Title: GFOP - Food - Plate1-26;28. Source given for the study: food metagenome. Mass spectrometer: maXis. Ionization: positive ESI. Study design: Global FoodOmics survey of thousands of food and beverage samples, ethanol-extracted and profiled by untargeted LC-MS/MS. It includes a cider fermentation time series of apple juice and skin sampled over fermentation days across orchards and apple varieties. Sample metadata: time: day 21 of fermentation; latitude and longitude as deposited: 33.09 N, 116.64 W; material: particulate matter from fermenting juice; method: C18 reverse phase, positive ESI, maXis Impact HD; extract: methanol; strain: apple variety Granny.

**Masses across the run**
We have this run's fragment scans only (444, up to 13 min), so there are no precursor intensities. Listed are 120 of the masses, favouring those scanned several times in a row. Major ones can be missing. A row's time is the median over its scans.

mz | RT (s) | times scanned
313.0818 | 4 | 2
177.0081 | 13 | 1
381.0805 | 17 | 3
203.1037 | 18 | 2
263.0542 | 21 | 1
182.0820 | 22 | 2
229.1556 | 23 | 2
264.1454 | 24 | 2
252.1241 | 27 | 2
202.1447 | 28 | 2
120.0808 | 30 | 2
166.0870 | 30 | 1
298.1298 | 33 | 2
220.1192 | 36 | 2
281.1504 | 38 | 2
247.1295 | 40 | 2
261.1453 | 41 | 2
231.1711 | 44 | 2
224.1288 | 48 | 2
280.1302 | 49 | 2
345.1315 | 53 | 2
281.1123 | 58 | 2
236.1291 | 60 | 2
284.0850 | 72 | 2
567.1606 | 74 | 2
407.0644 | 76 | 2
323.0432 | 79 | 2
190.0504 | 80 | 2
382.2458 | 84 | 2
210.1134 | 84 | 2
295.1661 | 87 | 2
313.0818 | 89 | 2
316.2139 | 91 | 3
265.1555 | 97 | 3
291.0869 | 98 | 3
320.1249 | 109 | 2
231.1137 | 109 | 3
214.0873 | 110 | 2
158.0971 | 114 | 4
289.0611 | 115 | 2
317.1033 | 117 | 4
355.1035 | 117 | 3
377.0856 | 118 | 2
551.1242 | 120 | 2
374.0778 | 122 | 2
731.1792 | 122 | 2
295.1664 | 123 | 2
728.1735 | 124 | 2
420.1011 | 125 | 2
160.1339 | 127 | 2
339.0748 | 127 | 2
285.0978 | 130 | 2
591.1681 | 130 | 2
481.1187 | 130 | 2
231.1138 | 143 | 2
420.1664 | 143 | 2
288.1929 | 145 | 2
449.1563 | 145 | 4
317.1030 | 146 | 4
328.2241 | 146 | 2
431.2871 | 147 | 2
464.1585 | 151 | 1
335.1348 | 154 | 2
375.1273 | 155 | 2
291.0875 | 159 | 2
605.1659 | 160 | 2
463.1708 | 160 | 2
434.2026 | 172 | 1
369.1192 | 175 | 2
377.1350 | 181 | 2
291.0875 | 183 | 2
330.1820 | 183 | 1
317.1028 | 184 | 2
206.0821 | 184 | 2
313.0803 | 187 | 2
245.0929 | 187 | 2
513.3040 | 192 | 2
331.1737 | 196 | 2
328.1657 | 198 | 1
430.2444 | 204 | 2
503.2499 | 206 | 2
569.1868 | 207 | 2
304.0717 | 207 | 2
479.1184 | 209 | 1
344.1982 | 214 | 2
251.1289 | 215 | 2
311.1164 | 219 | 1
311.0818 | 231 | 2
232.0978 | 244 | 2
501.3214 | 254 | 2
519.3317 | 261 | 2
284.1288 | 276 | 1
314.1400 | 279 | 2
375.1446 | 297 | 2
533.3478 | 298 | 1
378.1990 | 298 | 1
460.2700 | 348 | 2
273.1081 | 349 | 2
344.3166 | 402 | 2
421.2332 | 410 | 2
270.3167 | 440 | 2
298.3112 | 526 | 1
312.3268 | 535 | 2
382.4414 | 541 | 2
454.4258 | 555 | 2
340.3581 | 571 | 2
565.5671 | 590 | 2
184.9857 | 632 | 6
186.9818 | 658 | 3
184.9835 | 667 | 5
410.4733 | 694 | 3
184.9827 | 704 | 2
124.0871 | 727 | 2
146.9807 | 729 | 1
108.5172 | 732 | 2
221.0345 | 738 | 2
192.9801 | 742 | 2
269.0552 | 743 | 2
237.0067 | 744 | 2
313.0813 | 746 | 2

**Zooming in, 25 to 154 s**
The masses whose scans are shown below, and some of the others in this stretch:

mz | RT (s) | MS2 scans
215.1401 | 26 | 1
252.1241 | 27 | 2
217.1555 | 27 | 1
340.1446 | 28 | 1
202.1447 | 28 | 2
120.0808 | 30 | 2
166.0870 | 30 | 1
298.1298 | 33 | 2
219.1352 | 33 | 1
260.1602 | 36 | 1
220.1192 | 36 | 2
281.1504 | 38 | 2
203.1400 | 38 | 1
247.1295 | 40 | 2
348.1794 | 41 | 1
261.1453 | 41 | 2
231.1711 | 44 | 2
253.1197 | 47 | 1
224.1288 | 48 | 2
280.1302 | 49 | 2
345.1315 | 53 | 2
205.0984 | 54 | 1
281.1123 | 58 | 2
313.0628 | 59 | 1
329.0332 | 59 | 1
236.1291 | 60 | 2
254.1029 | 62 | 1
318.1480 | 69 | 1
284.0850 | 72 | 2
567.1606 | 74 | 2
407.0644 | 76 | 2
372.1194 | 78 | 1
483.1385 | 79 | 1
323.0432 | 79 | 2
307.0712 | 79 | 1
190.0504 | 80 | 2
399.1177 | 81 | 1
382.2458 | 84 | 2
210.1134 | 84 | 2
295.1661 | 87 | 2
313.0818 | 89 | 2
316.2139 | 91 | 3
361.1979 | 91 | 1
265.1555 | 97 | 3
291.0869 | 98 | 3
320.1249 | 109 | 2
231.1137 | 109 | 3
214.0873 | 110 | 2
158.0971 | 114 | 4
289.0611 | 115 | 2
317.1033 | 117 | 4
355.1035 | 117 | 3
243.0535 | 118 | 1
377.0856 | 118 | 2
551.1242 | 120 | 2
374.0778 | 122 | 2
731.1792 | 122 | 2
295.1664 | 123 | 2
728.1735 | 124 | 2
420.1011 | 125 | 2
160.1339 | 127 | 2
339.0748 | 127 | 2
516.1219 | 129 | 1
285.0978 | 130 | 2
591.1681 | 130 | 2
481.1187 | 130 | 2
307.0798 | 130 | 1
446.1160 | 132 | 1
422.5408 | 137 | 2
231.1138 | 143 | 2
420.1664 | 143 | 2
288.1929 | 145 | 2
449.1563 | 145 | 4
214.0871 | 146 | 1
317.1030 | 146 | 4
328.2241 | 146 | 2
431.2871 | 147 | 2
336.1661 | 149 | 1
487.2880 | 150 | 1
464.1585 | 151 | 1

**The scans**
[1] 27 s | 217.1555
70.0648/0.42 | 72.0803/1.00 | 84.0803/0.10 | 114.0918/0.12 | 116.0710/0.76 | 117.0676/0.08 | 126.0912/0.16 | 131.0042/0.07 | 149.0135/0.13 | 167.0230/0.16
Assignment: C10H21N2O3+; most likely C10H20N2O3 as [M+H]+. No structure assigned.
Peak formulas, by exact mass: 70.0648 C4H8N+; 72.0803 C4H10N+; 84.0803 C5H10N+; 114.0918 C6H12NO+; 116.0710 C5H10NO2+; 126.0912 C7H12NO+ (C3H9NO2 lost)
Chance of each structure for C10H20N2O3 [M+H]+: 0.16 Valylvaline, CC(C)C(N)C(=O)NC(C(=O)O)C(C)C; 0.84 none of these

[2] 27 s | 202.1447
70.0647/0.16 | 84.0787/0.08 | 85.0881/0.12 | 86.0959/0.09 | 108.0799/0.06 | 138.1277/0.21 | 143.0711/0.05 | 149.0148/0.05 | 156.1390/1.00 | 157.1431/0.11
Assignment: C10H20NO3+; most likely C10H19NO3 as [M+H]+. No structure assigned.
Peak formulas, by exact mass: 70.0647 C4H8N+; 86.0959 C5H12N+; 138.1277 C9H16N+ (CH2O2 + H2O lost); 143.0711 C7H11O3+ (C3H9N lost); 156.1390 C9H18NO+ (CH2O2 lost)
Chance of each structure for C10H19NO3 [M+H]+: 0.08 CC(=O)C(C)NC(CC(C)C)C(=O)O (in silico); 0.07 CCC(C)C(NC(C)C(C)=O)C(=O)O (in silico); 0.85 none of these

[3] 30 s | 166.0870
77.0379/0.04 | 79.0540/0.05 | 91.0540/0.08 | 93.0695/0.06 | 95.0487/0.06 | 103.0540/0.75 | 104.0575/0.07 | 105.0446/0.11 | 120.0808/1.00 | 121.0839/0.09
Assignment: [M+H]+ of Phenylalanine (C9H11NO2); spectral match. NC(Cc1ccccc1)C(=O)O.
Peak formulas, by exact mass: 79.0540 C6H7+ (piece *c1ccccc1); 91.0540 C7H7+ benzyl/tropylium; 93.0695 C7H9+ (piece *Cc1ccccc1); 95.0487 C6H7O+ (C3H5NO lost); 103.0540 C8H7+ (CH5NO2 lost); 120.0808 C8H10N+ phenylalanine immonium

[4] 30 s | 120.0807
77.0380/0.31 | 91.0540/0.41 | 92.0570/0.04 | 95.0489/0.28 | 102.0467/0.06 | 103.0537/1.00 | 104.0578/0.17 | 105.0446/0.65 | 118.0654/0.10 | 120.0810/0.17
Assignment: Composition C8H10N+; not identified further. May be an in-source fragment.
Peak formulas, by exact mass: 77.0380 C6H5+ (C2H5N lost); 91.0540 C7H7+ (CH3N lost); 103.0537 C8H7+ (NH3 lost); 120.0810 precursor

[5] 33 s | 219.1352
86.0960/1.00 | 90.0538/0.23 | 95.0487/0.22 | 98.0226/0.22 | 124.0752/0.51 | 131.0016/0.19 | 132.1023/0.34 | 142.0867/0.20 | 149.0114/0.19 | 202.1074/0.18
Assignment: C9H19N2O4+; most likely C9H18N2O4 as [M+H]+. No structure assigned.
Peak formulas, by exact mass: 86.0960 C5H12N+; 95.0487 C6H7O+; 124.0752 C7H10NO+; 132.1023 C6H14NO2+ (C3H5NO2 lost); 142.0867 C7H12NO2+ (C2H7NO2 lost); 202.1074 C9H16NO4+ (NH3 lost)

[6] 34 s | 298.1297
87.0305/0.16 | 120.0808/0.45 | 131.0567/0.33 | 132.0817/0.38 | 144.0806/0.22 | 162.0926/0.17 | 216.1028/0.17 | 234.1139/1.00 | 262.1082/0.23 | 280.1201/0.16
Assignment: C14H20NO6+; most likely C14H19NO6 as [M+H]+. No structure assigned.
Peak formulas, by exact mass: 120.0808 C8H10N+; 132.0817 C9H10N+; 144.0806 C10H10N+; 216.1028 C13H14NO2+; 234.1139 C13H16NO3+ (CH2O2 + H2O lost); 262.1082 C14H16NO4+ (2 H2O lost)
Chance of each structure for C14H19NO6 [M+H]+: 0.28 O=C(O)C(Cc1ccccc1)NCC1(O)OCC(O)C1O; 0.05 O=CC(NC(Cc1ccccc1)C(=O)O)C(O)C(O)CO (in silico); 0.03 O=C(O)C(Cc1ccccc1)N=CC(O)C(O)C(O)CO (in silico); 0.64 none of these

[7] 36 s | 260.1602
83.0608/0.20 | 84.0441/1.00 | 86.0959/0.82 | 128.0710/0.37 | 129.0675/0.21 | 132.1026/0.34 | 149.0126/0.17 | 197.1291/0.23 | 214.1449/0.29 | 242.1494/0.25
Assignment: C11H22N3O4+; most likely C11H21N3O4 as [M+H]+. No structure assigned.
Peak formulas, by exact mass: 83.0608 C4H7N2+; 84.0441 C4H6NO+; 86.0959 C5H12N+; 128.0710 C6H10NO2+; 132.1026 C6H14NO2+; 197.1291 C10H17N2O2+ (CH5NO2 lost); 242.1494 C11H20N3O3+ (H2O lost)
Chance of each structure for C11H21N3O4 [M+H]+: 0.54 Gln-Leu, CC(C)CC(NC(=O)C(N)CCC(N)=O)C(=O)O; 0.05 Gln-Ile, CCC(C)C(NC(=O)C(N)CCC(N)=O)C(=O)O; 0.41 none of these

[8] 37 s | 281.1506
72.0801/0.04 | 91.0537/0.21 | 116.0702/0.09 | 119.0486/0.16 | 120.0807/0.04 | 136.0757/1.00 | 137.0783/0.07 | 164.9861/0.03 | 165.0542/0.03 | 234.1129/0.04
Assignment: C14H21N2O4+; most likely C14H20N2O4 as [M+H]+. No structure assigned.
Peak formulas, by exact mass: 72.0801 C4H10N+; 91.0537 C7H7+; 116.0702 C5H10NO2+; 119.0486 C8H7O+; 136.0757 C8H10NO+; 234.1129 C13H16NO3+ (CH5NO lost)
Chance of each structure for C14H20N2O4 [M+H]+: 0.11 CCCC(N)C(=O)NC(Cc1ccc(O)cc1)C(=O)O; 0.05 Tyrosyl-Valine, CC(C)C(NC(=O)C(N)Cc1ccc(O)cc1)C(=O)O; 0.03 CCC(CN)C(=O)NC(Cc1ccc(O)cc1)C(=O)O; 0.81 none of these

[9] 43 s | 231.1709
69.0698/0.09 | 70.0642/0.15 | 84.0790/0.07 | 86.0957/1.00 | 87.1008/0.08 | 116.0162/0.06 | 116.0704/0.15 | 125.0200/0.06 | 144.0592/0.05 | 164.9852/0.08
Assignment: C11H23N2O3+; most likely C11H22N2O3 as [M+H]+. No structure assigned. Class: Carboxylic acids and derivatives. This scan alone may not settle the call.
Peak formulas, by exact mass: 69.0698 C5H9+; 86.0957 C5H12N+; 116.0704 C5H10NO2+

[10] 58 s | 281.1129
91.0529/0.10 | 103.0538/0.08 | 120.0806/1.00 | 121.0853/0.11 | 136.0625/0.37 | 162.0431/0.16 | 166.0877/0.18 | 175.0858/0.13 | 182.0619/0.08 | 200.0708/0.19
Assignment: [M+H]+ of C13H16N2O5: Asp-Phe, NC(CC(=O)O)C(=O)NC(Cc1ccccc1)C(=O)O, or an isomer much like it. Class: Carboxylic acids and derivatives.
Peak formulas, by exact mass: 103.0538 C8H7+; 120.0806 C8H10N+; 136.0625 C7H8N2O+•; 162.0431 C8H6N2O2+•; 200.0708 C12H10NO2+

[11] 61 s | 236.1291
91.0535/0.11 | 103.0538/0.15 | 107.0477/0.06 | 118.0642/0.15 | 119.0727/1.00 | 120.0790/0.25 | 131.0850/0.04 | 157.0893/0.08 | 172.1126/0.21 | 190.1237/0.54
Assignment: C13H18NO3+; most likely C13H17NO3 as [M+H]+. No structure assigned.
Peak formulas, by exact mass: 91.0535 C7H7+; 103.0538 C8H7+; 119.0727 C8H9N+•; 131.0850 C10H11+; 172.1126 C12H14N+ (CH2O2 + H2O lost); 190.1237 C12H16NO+ (CH2O2 lost)
Chance of each structure for C13H17NO3 [M+H]+: 0.19 CC(=O)C(C)NC(Cc1ccccc1)C(=O)O (in silico); 0.81 none of these

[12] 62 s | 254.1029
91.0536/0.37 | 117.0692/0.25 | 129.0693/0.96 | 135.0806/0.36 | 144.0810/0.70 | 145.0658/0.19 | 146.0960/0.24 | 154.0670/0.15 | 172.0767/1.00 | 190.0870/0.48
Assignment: C12H16NO5+; most likely C12H15NO5 as [M+H]+. No structure assigned.
Peak formulas, by exact mass: 91.0536 C7H7+; 117.0692 C9H9+; 129.0693 C10H9+; 135.0806 C9H11O+; 144.0810 C10H10N+; 145.0658 C10H9O+; 146.0960 C10H12N+; 172.0767 C11H10NO+; 190.0870 C11H12NO2+ (CH2O2 + H2O lost)

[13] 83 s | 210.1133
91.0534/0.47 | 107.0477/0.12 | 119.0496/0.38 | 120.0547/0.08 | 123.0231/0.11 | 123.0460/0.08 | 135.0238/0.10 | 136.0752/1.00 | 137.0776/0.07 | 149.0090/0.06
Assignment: Tyrosine ethyl ester, CCOC(=O)C(N)Cc1ccc(O)cc1; C11H15NO3, [M+H]+. No standard was run. Class: Carboxylic acids and derivatives.
Peak formulas, by exact mass: 91.0534 C7H7+ benzyl/tropylium; 119.0496 C8H7O+ (C3H9NO2 lost); 136.0752 C8H10NO+ tyrosine immonium
Chance of each structure for C11H15NO3 [M+H]+: 0.93 Tyrosine ethyl ester, CCOC(=O)C(N)Cc1ccc(O)cc1; 0.07 none of these

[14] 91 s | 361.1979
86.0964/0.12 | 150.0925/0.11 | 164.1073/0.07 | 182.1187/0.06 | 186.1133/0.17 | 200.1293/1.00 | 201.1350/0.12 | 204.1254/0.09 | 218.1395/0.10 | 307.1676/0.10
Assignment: Composition C16H29N2O7+; not identified further.
Peak formulas, by exact mass: 86.0964 C5H12N+; 150.0925 C9H12NO+; 164.1073 C10H14NO+; 182.1187 C10H16NO2+; 186.1133 C9H16NO3+; 200.1293 C10H18NO3+; 218.1395 C10H20NO4+

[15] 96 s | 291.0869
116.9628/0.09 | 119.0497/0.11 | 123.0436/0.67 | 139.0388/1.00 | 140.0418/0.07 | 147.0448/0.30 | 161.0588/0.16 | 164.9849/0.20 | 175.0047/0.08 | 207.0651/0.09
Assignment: No confident formula. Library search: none.

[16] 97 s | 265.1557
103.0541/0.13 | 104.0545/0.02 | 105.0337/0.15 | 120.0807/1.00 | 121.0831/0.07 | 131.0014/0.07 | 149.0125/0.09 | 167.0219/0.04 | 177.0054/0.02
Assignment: C14H21N2O3+; most likely C14H20N2O3 as [M+H]+. No structure assigned.
Peak formulas, by exact mass: 103.0541 C8H7+; 105.0337 C7H5O+; 120.0807 C8H10N+

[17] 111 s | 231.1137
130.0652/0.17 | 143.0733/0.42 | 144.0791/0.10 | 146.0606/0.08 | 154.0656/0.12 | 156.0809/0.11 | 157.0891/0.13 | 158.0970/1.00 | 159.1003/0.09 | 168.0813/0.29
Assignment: [M+H]+, C13H14N2O2, CC1NC(C(=O)O)Cc2c1[nH]c1ccccc21, Tetrahydroharman-3-carboxylic acid [level 2].
Peak formulas, by exact mass: 130.0652 C9H8N+ indolylmethyl (quinolinium); 143.0733 C10H9N+•; 146.0606 C9H8NO+ (C4H7NO lost); 154.0656 C11H8N+ (C2H7NO2 lost); 156.0809 C11H10N+ (C2H5NO2 lost); 157.0891 C11H11N+•; 158.0970 C11H12N+ (C2H3NO2 lost); 168.0813 C12H10N+ (CH5NO2 lost)

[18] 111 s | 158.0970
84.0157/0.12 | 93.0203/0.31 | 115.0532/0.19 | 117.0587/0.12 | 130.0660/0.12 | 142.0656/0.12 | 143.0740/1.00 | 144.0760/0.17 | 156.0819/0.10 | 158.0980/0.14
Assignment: Composition C11H12N+; not identified further. May be an in-source fragment.
Peak formulas, by exact mass: 130.0660 C9H8N+ (C2H4 lost); 142.0656 C10H8N+ (CH4 lost); 143.0740 C10H9N+•; 158.0980 precursor

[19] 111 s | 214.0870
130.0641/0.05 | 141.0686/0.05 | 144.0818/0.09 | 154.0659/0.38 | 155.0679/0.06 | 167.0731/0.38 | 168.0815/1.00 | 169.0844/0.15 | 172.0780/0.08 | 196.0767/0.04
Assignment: Appears at about the same time as scan 17, and the two masses fit one molecule, C13H14N2O2, as [M+H]+ there and [M+H-NH3]+ here. That would make the ion C13H12NO2+.
Peak formulas, by exact mass: 144.0818 C10H10N+ (C3H2O2 lost); 154.0659 C11H8N+ (C2H4O2 lost); 167.0731 C12H9N+•; 168.0815 C12H10N+ (CH2O2 lost)
Chance of each structure for C13H11NO2 [M+H]+: 0.06 5-(1H-indol-3-yl)penta-2,4-dienoic acid, O=C(O)C=CC=Cc1c[nH]c2ccccc12; 0.05 2-(3H-pyrrolo[1,2-a]indol-3-yl)acetic acid, O=C(O)CC1C=Cn2c1cc1ccccc12; 0.89 none of these

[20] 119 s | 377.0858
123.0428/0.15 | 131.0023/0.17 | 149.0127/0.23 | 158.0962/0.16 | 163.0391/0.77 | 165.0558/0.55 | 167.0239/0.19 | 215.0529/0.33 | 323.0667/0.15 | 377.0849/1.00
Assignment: [M+Na]+ of C16H18O9; best candidate, uncertain: Chlorogenic Acid, O=C(C=Cc1ccc(O)c(O)c1)OC1CC(O)(C(=O)O)CC(O)C1O.
Peak formulas, by exact mass: 163.0391 C9H7O3+; 165.0558 C9H9O3+; 215.0529 C7H12NaO6+; 377.0849 precursor
Chance of each structure for C16H18O9 [M+Na]+: 0.66 Chlorogenic Acid, O=C(C=Cc1ccc(O)c(O)c1)OC1CC(O)(C(=O)O)CC(O)C1O; 0.15 Cryptochlorogenic acid, O=C(C=Cc1ccc(O)c(O)c1)OC1C(O)CC(O)(C(=O)O)CC1O; 0.03 1-Caffeoylquinic acid, O=C(C=Cc1ccc(O)c(O)c1)OC1(C(=O)O)CC(O)C(O)C(O)C1; 0.16 none of these

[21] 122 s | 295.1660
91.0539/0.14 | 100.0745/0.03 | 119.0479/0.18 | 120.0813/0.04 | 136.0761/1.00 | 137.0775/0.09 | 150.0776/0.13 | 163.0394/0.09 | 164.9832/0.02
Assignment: [M+H]+ of C15H22N2O4: H-Tyr-Leu-OH, CC(C)CC(NC(=O)C(N)Cc1ccc(O)cc1)C(=O)O, or an isomer much like it.
Peak formulas, by exact mass: 91.0539 C7H7+; 136.0761 C8H10NO+; 163.0394 C9H7O3+
Chance of each structure for C15H22N2O4 [M+H]+: 0.30 H-Tyr-Leu-OH, CC(C)CC(NC(=O)C(N)Cc1ccc(O)cc1)C(=O)O; 0.09 H-Tyr-Ile-OH, CCC(C)C(NC(=O)C(N)Cc1ccc(O)cc1)C(=O)O; 0.61 none of these

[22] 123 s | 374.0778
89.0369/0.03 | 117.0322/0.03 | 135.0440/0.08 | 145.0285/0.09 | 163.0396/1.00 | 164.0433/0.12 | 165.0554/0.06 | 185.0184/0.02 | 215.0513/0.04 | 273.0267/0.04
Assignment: No confident formula. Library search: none.

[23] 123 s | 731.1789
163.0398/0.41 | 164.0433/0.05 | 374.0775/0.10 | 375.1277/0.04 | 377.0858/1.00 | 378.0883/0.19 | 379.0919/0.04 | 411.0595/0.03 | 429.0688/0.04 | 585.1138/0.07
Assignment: Elutes with scan 20, and together they fit one molecule, C16H18O9, as [M+Na]+ there and [2M+Na]+ here. That would make the ion C32H36NaO18+.
Peak formulas, by exact mass: 163.0398 C9H7O3+

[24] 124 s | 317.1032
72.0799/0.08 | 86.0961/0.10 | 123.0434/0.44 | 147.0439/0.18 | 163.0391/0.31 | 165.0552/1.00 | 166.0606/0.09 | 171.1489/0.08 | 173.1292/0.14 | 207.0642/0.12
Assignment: C17H17O6+; most likely C17H16O6 as [M+H]+. No structure assigned.
Peak formulas, by exact mass: 123.0434 C7H7O2+; 147.0439 C9H7O2+; 163.0391 C9H7O3+; 165.0552 C9H9O3+

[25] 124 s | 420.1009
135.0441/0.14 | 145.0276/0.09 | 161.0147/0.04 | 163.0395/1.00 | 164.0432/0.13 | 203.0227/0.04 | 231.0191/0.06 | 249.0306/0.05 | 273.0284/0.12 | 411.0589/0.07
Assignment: Formula only (level 4): ion C22H15FN3O5+; adduct uncertain.
Peak formulas, by exact mass: 135.0441 C8H7O2+

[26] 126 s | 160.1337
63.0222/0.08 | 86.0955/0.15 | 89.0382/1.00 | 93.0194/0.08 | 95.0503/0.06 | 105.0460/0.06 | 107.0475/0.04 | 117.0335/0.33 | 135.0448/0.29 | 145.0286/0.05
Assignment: Tentative composition C8H18NO2+. Much of the strong signal is not assigned to this ion.

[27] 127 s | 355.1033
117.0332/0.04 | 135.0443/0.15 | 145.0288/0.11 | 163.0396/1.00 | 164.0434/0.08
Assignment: Elutes with scan 20, and the two masses fit one molecule, C16H18O9, as [M+Na]+ there and [M+H]+ here. C16H18O9, seen as [M+H]+. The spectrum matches Chlorogenic Acid, O=C(C=Cc1ccc(O)c(O)c1)OC1CC(O)(C(=O)O)CC(O)C1O (MSI level 2). Ambiguous: Cryptochlorogenic acid (O=C(C=Cc1ccc(O)c(O)c1)OC1C(O)CC(O)(C(=O)O)CC1O) fits too.
Peak formulas, by exact mass: 117.0332 C8H5O+; 135.0443 C8H7O2+; 145.0288 C9H5O2+; 163.0396 C9H7O3+

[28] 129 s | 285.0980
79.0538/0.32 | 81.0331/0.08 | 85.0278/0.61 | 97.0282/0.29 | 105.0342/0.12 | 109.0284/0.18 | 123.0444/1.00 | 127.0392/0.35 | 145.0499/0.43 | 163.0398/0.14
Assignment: Likely Benzoyl-beta-D-glucoside, O=C(OC1OC(CO)C(O)C(O)C1O)c1ccccc1 or a close isomer (C13H16O7, [M+H]+).
Peak formulas, by exact mass: 79.0538 C6H7+; 81.0331 C5H5O+; 85.0278 C4H5O2+; 97.0282 C5H5O2+; 105.0342 C7H5O+; 109.0284 C6H5O2+; 123.0444 C7H7O2+; 127.0392 C6H7O3+; 145.0499 C6H9O4+; 163.0398 C9H7O3+

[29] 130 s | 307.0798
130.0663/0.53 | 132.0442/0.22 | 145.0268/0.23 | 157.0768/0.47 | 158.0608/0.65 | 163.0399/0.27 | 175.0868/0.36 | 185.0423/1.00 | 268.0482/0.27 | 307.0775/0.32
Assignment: Appears at about the same time as scan 28, and the two masses fit one molecule, C13H16O7, as [M+H]+ there and [M+Na]+ here. The ion is then C13H16NaO7+.

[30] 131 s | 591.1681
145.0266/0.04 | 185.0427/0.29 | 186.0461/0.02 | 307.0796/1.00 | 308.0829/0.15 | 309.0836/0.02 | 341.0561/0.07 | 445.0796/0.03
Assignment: Appears at about the same time as scan 28, and the two masses fit one molecule, C13H16O7, as [M+H]+ there and [2M+Na]+ here. That would make the ion C26H32NaO14+.
Peak formulas, by exact mass: 185.0427 C6H10NaO5+; 307.0796 C13H16NaO7+

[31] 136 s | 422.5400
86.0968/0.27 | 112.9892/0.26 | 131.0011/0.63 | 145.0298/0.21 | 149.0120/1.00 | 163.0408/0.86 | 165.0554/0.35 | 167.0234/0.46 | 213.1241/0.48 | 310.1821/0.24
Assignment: Low-mass fragments fit 86.0968 C5H12N+. Often a marker: 86.0968 (leucine or isoleucine immonium); isomers are possible. No confident formula. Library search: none.

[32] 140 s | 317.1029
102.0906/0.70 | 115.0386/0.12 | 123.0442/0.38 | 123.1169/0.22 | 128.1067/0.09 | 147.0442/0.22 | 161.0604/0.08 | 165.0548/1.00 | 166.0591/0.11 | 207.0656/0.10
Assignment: C17H17O6+; most likely C17H16O6 as [M+H]+. No structure assigned.
Peak formulas, by exact mass: 115.0386 C5H7O3+; 123.0442 C7H7O2+; 147.0442 C9H7O2+; 161.0604 C10H9O2+; 165.0548 C9H9O3+; 207.0656 C11H11O4+

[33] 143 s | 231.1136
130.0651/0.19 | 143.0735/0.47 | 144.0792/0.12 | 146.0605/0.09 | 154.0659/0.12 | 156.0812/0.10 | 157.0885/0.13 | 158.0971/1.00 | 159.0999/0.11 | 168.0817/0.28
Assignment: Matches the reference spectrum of Tetrahydroharman-3-carboxylic acid. Formula C13H14N2O2, ion [M+H]+, structure CC1NC(C(=O)O)Cc2c1[nH]c1ccccc21.
Peak formulas, by exact mass: 130.0651 C9H8N+ indolylmethyl (quinolinium); 143.0735 C10H9N+•; 146.0605 C9H8NO+ (C4H7NO lost); 154.0659 C11H8N+ (C2H7NO2 lost); 156.0812 C11H10N+ (C2H5NO2 lost); 157.0885 C11H11N+•; 158.0971 C11H12N+ (C2H3NO2 lost); 168.0817 C12H10N+ (CH5NO2 lost)

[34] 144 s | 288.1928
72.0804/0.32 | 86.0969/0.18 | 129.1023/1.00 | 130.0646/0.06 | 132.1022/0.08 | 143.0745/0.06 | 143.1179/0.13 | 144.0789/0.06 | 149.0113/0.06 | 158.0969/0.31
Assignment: C13H26N3O4+; most likely C13H25N3O4 as [M+H]+. No structure assigned.
Peak formulas, by exact mass: 72.0804 C4H10N+; 86.0969 C5H12N+; 129.1023 C6H13N2O+; 130.0646 C9H8N+; 132.1022 C6H14NO2+; 143.1179 C7H15N2O+; 158.0969 C11H12N+
Chance of each structure for C13H25N3O4 [M+H]+: 0.32 Gly-Val-Leu, CC(C)CC(NC(=O)C(NC(=O)CN)C(C)C)C(=O)O; 0.07 Gly-Val-Ile, CCC(C)C(NC(=O)C(NC(=O)CN)C(C)C)C(=O)O; 0.61 none of these

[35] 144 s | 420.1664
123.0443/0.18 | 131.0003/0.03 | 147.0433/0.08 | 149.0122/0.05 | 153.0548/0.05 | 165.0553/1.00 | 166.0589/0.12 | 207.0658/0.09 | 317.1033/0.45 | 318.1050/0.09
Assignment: Composition C21H26NO8+; not identified further.
Peak formulas, by exact mass: 123.0443 C7H7O2+; 147.0433 C9H7O2+; 153.0548 C8H9O3+; 165.0553 C9H9O3+; 207.0658 C11H11O4+; 317.1033 C17H17O6+

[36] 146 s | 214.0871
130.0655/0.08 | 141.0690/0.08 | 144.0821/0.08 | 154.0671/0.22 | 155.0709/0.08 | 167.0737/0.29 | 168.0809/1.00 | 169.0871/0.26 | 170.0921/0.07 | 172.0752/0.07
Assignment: Appears at about the same time as scan 33, and together they fit one molecule, C13H14N2O2, as [M+H]+ there and [M+H-NH3]+ here. So this ion is probably C13H12NO2+.
Peak formulas, by exact mass: 130.0655 C9H8N+ (C4H4O2 lost); 167.0737 C12H9N+•; 168.0809 C12H10N+ (CH2O2 lost); 172.0752 C11H10NO+ (C2H2O lost)

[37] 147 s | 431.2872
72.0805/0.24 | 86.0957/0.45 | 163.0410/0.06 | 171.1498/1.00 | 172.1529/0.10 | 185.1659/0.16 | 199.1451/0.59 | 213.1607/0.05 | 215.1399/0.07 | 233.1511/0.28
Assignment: C20H39N4O6+; most likely C20H38N4O6 as [M+H]+. No structure assigned.
Peak formulas, by exact mass: 72.0805 C4H10N+; 86.0957 C5H12N+; 171.1498 C9H19N2O+; 185.1659 C10H21N2O+; 199.1451 C10H19N2O2+; 213.1607 C11H21N2O2+; 215.1399 C10H19N2O3+; 233.1511 C10H21N2O4+
Chance of each structure for C20H38N4O6 [M+H]+: 0.08 CC(C)CC(NC(=O)C(NC(=O)C(N)C(C)C)C(C)C)C(=O)NC(C(=O)O)C(C)O (in silico); 0.05 CCC(C)C(NC(=O)C(NC(=O)C(N)C(C)C)C(C)C)C(=O)NC(C(=O)O)C(C)O (in silico); 0.87 none of these

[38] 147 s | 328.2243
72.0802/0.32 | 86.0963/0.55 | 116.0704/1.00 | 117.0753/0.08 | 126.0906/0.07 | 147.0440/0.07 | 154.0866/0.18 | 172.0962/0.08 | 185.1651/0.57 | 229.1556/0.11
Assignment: C16H30N3O4+; most likely C16H29N3O4 as [M+H]+. No structure assigned. Class: Carboxylic acids and derivatives.
Peak formulas, by exact mass: 72.0802 C4H10N+; 86.0963 C5H12N+; 116.0704 C5H10NO2+; 126.0906 C7H12NO+; 147.0440 C9H7O2+; 154.0866 C8H12NO2+; 172.0962 C8H14NO3+; 185.1651 C10H21N2O+; 229.1556 C11H21N2O3+ (C5H9NO lost)
Chance of each structure for C16H29N3O4 [M+H]+: 0.10 Ile-Val-Pro, CCC(C)C(N)C(=O)NC(C(=O)N1CCCC1C(=O)O)C(C)C; 0.08 Val-Ile-Pro, CCC(C)C(NC(=O)C(N)C(C)C)C(=O)N1CCCC1C(=O)O; 0.06 Leu-Val-Pro, CC(C)CC(N)C(=O)NC(C(=O)N1CCCC1C(=O)O)C(C)C; 0.04 Val-Leu-Pro, CC(C)CC(NC(=O)C(N)C(C)C)C(=O)N1CCCC1C(=O)O; 0.72 none of these

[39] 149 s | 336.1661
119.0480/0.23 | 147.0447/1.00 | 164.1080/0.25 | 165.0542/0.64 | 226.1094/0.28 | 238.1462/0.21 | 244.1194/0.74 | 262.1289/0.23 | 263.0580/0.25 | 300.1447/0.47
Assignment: Losses from the precursor: 2 H2O to 300.1447. No confident formula. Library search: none.

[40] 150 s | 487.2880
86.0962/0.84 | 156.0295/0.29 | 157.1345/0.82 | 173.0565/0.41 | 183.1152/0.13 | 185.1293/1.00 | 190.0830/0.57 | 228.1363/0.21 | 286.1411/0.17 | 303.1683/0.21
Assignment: C21H39N6O7+; most likely C21H38N6O7 as [M+H]+. No structure assigned. Class: Polypeptides.
Peak formulas, by exact mass: 86.0962 C5H12N+; 156.0295 C6H6NO4+; 157.1345 C8H17N2O+; 185.1293 C9H17N2O2+; 190.0830 C6H12N3O4+; 286.1411 C12H20N3O5+

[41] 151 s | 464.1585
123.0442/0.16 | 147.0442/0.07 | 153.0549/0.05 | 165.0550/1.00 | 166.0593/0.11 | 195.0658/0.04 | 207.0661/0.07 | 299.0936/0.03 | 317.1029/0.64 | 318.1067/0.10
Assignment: No confident formula. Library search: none.

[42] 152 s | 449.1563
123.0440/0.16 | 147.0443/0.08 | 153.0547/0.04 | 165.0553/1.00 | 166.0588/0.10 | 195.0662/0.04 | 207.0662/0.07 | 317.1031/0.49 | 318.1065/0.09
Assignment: Ranked ion formulas (unconfirmed): C21H25N2O9+, score 0.35. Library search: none.

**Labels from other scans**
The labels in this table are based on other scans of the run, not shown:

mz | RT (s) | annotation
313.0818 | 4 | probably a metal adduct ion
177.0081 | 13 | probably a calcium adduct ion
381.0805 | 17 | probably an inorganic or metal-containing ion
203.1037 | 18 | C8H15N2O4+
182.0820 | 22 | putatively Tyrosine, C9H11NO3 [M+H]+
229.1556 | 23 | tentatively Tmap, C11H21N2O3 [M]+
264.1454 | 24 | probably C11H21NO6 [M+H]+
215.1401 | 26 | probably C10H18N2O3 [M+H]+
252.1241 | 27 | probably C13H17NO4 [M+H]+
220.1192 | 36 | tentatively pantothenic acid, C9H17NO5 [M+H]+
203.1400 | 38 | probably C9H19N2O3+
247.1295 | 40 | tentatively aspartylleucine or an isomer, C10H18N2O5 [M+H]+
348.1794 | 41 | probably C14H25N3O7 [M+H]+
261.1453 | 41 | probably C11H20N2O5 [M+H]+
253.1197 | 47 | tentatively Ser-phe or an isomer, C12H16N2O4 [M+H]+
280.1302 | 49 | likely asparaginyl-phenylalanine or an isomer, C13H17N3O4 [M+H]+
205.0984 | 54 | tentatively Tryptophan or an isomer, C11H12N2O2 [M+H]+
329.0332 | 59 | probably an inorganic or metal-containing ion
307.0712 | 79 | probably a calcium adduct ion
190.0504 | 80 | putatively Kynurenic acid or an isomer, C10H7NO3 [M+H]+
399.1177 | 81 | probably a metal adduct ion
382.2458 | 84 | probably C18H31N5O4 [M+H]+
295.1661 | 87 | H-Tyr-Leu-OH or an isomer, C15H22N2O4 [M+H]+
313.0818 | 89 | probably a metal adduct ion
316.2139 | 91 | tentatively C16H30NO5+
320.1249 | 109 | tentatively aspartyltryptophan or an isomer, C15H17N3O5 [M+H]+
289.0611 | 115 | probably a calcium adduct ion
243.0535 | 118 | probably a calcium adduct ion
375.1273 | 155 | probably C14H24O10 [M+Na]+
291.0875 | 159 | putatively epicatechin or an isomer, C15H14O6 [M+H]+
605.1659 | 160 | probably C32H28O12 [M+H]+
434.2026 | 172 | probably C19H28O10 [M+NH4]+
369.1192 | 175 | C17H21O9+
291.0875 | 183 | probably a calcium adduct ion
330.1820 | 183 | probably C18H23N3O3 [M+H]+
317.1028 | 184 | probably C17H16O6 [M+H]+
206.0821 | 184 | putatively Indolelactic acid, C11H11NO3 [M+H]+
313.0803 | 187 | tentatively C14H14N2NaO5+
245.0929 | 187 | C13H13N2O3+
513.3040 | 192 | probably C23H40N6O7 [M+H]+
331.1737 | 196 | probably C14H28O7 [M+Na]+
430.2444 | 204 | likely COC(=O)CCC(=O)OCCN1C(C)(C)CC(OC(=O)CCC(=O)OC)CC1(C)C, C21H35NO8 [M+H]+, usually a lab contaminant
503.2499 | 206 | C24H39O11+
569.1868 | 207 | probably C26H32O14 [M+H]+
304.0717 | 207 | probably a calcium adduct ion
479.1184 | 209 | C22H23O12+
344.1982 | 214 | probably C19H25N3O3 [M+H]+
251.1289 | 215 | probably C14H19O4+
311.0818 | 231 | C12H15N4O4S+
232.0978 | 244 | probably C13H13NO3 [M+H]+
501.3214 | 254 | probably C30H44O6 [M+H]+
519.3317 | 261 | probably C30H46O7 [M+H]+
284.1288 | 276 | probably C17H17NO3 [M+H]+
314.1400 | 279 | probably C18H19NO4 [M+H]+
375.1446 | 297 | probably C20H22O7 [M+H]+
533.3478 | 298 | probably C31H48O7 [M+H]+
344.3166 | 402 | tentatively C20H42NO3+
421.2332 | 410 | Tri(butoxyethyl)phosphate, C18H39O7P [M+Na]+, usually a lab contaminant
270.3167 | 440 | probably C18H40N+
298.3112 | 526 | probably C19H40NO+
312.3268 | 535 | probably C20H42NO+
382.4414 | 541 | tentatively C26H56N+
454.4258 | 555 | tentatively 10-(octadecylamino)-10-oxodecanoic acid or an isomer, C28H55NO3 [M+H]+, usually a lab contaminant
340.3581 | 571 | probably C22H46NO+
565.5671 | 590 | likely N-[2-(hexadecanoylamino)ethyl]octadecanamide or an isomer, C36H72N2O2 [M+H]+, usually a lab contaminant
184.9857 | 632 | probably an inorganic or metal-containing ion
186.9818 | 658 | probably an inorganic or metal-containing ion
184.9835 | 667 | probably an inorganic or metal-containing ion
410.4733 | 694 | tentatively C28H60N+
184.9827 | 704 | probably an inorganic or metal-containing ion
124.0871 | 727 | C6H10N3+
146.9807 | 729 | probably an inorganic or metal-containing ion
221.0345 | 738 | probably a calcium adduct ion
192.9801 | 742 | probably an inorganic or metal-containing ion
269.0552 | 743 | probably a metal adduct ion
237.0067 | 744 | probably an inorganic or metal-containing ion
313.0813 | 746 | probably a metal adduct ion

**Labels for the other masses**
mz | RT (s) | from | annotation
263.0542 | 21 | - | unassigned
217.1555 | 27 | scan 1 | probably C10H20N2O3 [M+H]+
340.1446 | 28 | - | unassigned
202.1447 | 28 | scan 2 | probably C10H19NO3 [M+H]+
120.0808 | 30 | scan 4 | C8H10N+
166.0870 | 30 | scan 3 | putatively Phenylalanine, C9H11NO2 [M+H]+
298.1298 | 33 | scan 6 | probably C14H19NO6 [M+H]+
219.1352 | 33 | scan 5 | probably C9H18N2O4 [M+H]+
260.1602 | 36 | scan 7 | probably C11H21N3O4 [M+H]+
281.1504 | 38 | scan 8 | probably C14H20N2O4 [M+H]+
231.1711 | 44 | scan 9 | probably C11H22N2O3 [M+H]+
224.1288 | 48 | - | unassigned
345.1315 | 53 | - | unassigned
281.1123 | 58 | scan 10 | Asp-Phe or an isomer, C13H16N2O5 [M+H]+
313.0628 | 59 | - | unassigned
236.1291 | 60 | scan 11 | probably C13H17NO3 [M+H]+
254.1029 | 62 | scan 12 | probably C12H15NO5 [M+H]+
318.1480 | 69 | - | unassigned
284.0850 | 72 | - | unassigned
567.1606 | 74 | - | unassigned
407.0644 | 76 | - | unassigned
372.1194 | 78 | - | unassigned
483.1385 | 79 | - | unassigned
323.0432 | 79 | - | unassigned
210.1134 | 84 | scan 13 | Tyrosine ethyl ester, C11H15NO3 [M+H]+
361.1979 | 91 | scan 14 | C16H29N2O7+
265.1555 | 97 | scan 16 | probably C14H20N2O3 [M+H]+
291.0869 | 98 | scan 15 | unassigned
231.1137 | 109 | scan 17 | putatively Tetrahydroharman-3-carboxylic acid, C13H14N2O2 [M+H]+
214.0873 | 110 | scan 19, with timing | probably [M+H-NH3]+ of the molecule that gives 231.1137 (putatively Tetrahydroharman-3-carboxylic acid)
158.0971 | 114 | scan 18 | C11H12N+
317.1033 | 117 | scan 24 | probably C17H16O6 [M+H]+
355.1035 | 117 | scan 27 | putatively Chlorogenic Acid or an isomer, C16H18O9 [M+H]+
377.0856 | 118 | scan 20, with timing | probably [M+Na]+ of the molecule that gives 355.1035 (putatively Chlorogenic Acid or an isomer)
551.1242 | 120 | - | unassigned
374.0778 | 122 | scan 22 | unassigned
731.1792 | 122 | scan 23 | C32H36NaO18+
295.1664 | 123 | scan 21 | H-Tyr-Leu-OH or an isomer, C15H22N2O4 [M+H]+
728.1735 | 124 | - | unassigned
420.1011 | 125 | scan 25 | C22H15FN3O5+
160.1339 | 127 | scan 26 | tentatively C8H18NO2+ (the spectrum may be mixed)
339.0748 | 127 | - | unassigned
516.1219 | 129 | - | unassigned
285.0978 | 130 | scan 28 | likely Benzoyl-beta-D-glucoside or an isomer, C13H16O7 [M+H]+
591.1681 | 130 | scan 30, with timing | probably [2M+Na]+ of the molecule that gives 285.0978 (likely Benzoyl-beta-D-glucoside or an isomer)
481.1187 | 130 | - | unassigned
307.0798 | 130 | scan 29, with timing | probably [M+Na]+ of the molecule that gives 285.0978 (likely Benzoyl-beta-D-glucoside or an isomer)
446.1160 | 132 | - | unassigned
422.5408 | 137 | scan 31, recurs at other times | unassigned (perhaps background, or a peak's tail)
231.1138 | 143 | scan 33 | putatively Tetrahydroharman-3-carboxylic acid, C13H14N2O2 [M+H]+
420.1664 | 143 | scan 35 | C21H26NO8+
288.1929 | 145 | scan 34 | probably C13H25N3O4 [M+H]+
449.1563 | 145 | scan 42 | unassigned
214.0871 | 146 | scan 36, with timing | probably [M+H-NH3]+ of the molecule that gives 231.1138 (putatively Tetrahydroharman-3-carboxylic acid)
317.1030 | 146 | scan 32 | probably C17H16O6 [M+H]+
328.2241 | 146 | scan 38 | probably C16H29N3O4 [M+H]+
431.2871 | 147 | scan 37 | probably C20H38N4O6 [M+H]+
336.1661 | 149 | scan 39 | unassigned
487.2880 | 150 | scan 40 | probably C21H38N6O7 [M+H]+
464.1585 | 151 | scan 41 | unassigned
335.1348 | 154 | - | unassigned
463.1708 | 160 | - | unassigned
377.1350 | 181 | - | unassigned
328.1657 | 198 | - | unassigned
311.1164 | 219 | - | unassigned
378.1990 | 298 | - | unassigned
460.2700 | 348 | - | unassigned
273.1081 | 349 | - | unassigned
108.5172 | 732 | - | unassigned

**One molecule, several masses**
- At 109 s, 2 masses probably come from one molecule, putatively Tetrahydroharman-3-carboxylic acid (C13H14N2O2): 231.1137 [M+H]+ and 214.0873 [M+H-NH3]+.
- At 117 s, 2 masses probably come from one molecule, putatively Chlorogenic Acid or an isomer (C16H18O9): 355.1035 [M+H]+ and 377.0856 [M+Na]+.
- At 130 s, 3 masses probably come from one molecule, likely Benzoyl-beta-D-glucoside or an isomer (C13H16O7): 285.0978 [M+H]+, 307.0798 [M+Na]+ and 591.1681 [2M+Na]+.
- At 143 s, 2 masses probably come from one molecule, putatively Tetrahydroharman-3-carboxylic acid (C13H14N2O2): 231.1138 [M+H]+ and 214.0871 [M+H-NH3]+.